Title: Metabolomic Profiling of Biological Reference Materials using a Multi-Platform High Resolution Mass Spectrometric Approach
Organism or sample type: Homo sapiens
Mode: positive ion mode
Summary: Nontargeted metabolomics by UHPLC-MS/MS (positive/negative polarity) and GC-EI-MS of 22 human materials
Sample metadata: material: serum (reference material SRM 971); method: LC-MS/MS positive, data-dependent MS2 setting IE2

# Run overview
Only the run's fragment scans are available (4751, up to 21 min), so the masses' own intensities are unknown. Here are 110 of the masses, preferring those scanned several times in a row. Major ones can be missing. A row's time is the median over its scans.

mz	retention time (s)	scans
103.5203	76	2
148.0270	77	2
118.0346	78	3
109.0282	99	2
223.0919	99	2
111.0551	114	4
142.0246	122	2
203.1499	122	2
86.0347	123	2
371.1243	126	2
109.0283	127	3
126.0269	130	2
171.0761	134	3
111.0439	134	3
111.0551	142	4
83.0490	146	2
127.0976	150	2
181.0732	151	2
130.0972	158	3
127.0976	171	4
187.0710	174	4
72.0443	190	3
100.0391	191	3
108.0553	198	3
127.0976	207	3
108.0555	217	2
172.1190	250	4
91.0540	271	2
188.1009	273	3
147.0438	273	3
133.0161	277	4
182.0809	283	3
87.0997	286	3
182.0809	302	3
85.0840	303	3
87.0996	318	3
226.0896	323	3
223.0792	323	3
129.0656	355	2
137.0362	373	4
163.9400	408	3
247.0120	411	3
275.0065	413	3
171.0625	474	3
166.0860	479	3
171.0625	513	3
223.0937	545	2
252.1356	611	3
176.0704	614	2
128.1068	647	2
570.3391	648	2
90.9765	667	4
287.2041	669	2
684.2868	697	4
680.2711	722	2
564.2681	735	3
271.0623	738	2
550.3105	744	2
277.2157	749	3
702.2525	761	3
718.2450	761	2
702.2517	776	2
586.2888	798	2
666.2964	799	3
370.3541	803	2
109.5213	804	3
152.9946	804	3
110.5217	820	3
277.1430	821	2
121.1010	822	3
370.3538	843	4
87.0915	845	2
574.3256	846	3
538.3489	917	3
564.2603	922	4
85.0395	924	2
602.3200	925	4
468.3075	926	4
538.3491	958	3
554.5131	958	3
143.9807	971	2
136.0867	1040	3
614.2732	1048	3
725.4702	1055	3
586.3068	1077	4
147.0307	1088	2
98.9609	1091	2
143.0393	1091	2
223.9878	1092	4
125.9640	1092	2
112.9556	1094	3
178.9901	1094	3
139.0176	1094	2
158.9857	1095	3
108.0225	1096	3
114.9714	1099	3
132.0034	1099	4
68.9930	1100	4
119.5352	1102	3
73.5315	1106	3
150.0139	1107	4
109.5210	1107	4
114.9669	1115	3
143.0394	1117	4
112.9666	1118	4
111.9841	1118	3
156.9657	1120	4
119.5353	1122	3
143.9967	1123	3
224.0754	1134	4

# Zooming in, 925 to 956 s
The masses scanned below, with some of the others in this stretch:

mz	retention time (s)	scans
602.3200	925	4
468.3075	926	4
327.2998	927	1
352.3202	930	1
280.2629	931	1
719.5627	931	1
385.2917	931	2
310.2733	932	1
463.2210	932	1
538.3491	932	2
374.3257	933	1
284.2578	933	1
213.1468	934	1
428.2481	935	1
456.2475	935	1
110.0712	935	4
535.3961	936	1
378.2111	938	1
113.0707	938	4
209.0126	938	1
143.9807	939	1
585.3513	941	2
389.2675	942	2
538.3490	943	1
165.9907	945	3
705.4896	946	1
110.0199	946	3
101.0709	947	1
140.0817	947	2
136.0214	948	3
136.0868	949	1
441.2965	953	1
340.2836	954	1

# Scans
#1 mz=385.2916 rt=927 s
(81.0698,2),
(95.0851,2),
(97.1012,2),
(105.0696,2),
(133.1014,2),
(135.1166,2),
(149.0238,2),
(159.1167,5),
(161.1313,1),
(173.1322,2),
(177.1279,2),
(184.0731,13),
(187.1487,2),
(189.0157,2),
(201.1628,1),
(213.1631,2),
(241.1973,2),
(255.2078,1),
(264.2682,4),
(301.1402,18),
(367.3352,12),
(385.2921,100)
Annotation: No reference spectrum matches. No formula scored well. Low-mass fragments fit 173.1322 C13H17+, 159.1167 C12H15+, 135.1166 C10H15+, 133.1014 C10H13+, 105.0696 C8H9+, 97.1012 C7H13+, 95.0851 C7H11+, 81.0698 C6H9+.

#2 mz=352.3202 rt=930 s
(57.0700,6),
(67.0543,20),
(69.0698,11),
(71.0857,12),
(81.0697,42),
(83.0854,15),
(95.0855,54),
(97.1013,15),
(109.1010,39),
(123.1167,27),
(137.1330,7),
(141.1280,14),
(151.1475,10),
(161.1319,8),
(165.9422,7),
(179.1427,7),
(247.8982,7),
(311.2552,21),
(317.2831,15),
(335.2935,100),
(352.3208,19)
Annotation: Likely formula C22H38O2 ([M+NH4]+, ion C22H42NO2+). (p = 0.89).
Fragment ions: 57.0700: C4H9+ | 67.0543: C5H7+ | 69.0698: C5H9+ | 71.0857: C5H11+ | 81.0697: C6H9+ | 83.0854: C6H11+ | 95.0855: C7H11+ | 97.1013: C7H13+ | 109.1010: C8H13+ | 123.1167: C9H15+ | 137.1330: C10H17+ | 141.1280: C9H17O+ | 151.1475: C11H19+ | 161.1319: C12H17+ | 179.1427: C12H19O+ | 317.2831: C22H37O+ (loss of H2O + NH3) | 335.2935: C22H39O2+ (loss of NH3) | 352.3208: precursor

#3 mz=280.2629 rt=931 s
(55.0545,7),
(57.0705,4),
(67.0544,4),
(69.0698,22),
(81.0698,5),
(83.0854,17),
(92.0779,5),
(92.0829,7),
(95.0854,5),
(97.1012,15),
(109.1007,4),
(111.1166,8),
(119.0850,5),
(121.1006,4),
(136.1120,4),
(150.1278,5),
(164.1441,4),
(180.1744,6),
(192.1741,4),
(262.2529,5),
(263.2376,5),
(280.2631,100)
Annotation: Ion formula probably C18H34NO+. Another ion of the same compound would help confirm this. (p = 0.82).
Fragment ions: 55.0545: C4H7+ | 57.0705: C4H9+ | 67.0544: C5H7+ | 69.0698: C5H9+ | 81.0698: C6H9+ | 83.0854: C6H11+ | 95.0854: C7H11+ | 97.1012: C7H13+ | 109.1007: C8H13+ | 111.1166: C8H15+ | 119.0850: C9H11+ | 121.1006: C9H13+ | 136.1120: C9H14N+ | 150.1278: C10H16N+ | 164.1441: C11H18N+ | 180.1744: C12H22N+ | 192.1741: C13H22N+ (loss of C5H12O) | 262.2529: C18H32N+ (loss of H2O) | 263.2376: C18H31O+ (loss of NH3) | 280.2631: precursor

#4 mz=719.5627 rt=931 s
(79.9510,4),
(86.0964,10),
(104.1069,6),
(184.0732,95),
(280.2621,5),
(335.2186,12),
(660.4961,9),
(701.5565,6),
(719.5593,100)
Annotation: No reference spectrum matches. No formula scored well. Low-mass fragments fit 104.1069 C5H14NO+, 86.0964 C5H12N+.

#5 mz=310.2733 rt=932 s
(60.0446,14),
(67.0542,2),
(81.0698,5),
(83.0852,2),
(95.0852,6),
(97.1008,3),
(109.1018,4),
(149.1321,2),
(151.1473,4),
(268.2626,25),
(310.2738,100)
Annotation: The ion is C19H36NO2+. (p = 0.98).
Fragment ions: 60.0446: C2H6NO+ | 67.0542: C5H7+ | 81.0698: C6H9+ | 83.0852: C6H11+ | 95.0852: C7H11+ | 97.1008: C7H13+ | 109.1018: C8H13+ | 149.1321: C11H17+ | 151.1473: C11H19+ | 268.2626: C17H34NO+ (loss of C2H2O) | 310.2738: precursor

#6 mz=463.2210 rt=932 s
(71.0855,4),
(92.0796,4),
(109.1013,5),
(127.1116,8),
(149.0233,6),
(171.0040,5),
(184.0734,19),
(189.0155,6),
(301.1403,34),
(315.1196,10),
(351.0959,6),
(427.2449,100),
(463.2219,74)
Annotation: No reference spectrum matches. No formula scored well. Precursor loses HCl to 427.2449. Low-mass fragments fit 127.1116 C8H15O+.

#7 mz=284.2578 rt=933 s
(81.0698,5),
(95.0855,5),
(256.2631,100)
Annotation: The ion is C17H34NO2+. (p = 0.99).
Fragment ions: 81.0698: C6H9+ | 95.0855: C7H11+ | 256.2631: C16H34NO+ (loss of CO)

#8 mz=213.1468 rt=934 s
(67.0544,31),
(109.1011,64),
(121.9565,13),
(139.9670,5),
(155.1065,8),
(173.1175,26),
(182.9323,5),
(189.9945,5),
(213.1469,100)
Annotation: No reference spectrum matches. No formula scored well. Low-mass fragments fit 173.1175 C9H17O3+, 155.1065 C9H15O2+, 109.1011 C8H13+, 67.0544 C5H7+.

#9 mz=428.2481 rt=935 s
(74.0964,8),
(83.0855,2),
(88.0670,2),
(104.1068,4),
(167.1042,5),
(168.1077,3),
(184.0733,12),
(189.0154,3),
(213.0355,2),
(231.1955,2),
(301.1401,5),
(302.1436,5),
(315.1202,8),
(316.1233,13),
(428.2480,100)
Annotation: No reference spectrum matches. No formula scored well. Low-mass fragments fit 104.1068 C5H14NO+, 83.0855 C6H11+, 74.0964 C4H12N+. Possible markers: 104.1068 (choline).

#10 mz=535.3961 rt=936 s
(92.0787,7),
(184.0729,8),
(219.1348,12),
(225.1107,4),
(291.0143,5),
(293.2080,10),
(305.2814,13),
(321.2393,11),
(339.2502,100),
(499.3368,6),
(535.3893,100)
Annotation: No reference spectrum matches. Tentative formulas, best first: C30H56NaO6+ 0.18.

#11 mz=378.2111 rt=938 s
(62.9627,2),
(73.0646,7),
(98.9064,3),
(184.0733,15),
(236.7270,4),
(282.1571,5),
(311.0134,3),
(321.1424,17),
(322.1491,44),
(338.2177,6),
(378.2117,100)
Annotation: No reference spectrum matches. No formula scored well. Precursor loses C4H8 to 322.1491. Low-mass fragments fit 73.0646 C4H9O+.

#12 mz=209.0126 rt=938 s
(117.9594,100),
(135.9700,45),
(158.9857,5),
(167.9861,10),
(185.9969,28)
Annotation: Likely inorganic or metal-containing ion. (p = 0.80)

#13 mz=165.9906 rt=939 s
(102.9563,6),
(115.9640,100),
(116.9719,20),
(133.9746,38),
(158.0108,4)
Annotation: Likely inorganic or metal-containing ion. (p = 0.80)

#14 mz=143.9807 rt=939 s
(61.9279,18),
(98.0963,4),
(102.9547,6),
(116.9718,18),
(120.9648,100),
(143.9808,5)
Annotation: Likely inorganic or metal-containing ion. (p = 0.80)

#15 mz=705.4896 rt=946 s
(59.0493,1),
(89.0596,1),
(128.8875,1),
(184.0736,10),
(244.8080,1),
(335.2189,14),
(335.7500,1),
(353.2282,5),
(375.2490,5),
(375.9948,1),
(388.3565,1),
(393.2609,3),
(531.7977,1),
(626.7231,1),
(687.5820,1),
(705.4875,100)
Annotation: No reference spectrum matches. No formula scored well. Low-mass fragments fit 89.0596 C4H9O2+, 59.0493 C3H7O+.

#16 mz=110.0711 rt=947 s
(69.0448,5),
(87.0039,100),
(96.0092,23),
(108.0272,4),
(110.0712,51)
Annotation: Ion formula probably C5H8N3+. This scan alone may not settle the call. Much of the strong signal is not assigned to this ion.

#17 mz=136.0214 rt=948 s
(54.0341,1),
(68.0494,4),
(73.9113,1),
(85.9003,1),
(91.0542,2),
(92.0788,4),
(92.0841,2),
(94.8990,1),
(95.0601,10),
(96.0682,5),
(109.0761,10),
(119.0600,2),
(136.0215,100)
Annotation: Ion formula probably C7H6NS+.

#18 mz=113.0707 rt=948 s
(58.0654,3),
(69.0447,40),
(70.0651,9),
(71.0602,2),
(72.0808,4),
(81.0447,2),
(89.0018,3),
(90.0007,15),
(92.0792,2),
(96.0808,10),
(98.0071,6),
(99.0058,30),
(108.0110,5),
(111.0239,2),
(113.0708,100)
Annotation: Likely formula C5H8N2O ([M+H]+, ion C5H9N2O+).

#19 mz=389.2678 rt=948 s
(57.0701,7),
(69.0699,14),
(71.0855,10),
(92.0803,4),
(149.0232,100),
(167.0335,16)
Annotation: The ion is C24H37O4+. (p = 1.00).
Fragment ions: 57.0701: C4H9+ | 69.0699: C5H9+ | 71.0855: C5H11+ | 149.0232: C8H5O3+ | 167.0335: C8H7O4+

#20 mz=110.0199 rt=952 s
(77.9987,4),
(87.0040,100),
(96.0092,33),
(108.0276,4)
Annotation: Likely inorganic or metal-containing ion. (p = 0.92)

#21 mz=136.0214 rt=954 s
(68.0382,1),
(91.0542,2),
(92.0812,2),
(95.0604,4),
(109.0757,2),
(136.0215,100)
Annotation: Ion formula probably C7H6NS+.

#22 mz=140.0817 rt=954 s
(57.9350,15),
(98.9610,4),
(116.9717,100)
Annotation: Likely formula C6H9N3O ([M+H]+, ion C6H10N3O+). Much of the strong signal is not assigned to this ion.

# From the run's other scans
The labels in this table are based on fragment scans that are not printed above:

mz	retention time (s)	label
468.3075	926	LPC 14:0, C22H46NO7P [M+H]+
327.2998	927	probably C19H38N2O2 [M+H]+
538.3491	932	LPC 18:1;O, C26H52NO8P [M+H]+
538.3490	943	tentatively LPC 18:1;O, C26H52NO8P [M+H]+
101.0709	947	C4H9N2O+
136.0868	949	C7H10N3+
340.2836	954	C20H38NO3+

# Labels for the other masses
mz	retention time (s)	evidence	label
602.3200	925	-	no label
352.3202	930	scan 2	probably C22H38O2 [M+NH4]+
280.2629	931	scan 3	tentatively C18H34NO+
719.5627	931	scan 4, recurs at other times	no label (perhaps background, or a peak's tail)
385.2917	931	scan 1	no label
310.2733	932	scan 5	C19H36NO2+
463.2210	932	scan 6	no label
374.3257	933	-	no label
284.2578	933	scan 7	C17H34NO2+
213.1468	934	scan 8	no label
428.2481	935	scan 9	no label
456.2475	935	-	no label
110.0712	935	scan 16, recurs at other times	tentatively C5H8N3+ (the spectrum may be mixed) (perhaps background, or a peak's tail)
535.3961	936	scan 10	no label
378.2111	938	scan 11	no label
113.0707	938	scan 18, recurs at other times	probably C5H8N2O [M+H]+ (perhaps background, or a peak's tail)
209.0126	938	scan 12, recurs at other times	probably an inorganic or metal-containing ion (perhaps background, or a peak's tail)
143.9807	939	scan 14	probably an inorganic or metal-containing ion
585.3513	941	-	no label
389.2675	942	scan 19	C24H37O4+
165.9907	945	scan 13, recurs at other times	probably an inorganic or metal-containing ion (perhaps background, or a peak's tail)
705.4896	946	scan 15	no label
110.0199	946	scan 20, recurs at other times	probably an inorganic or metal-containing ion (perhaps background, or a peak's tail)
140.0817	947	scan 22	probably C6H9N3O [M+H]+ (the spectrum may be mixed)
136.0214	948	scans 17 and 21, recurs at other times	tentatively C7H6NS+ (perhaps background, or a peak's tail)
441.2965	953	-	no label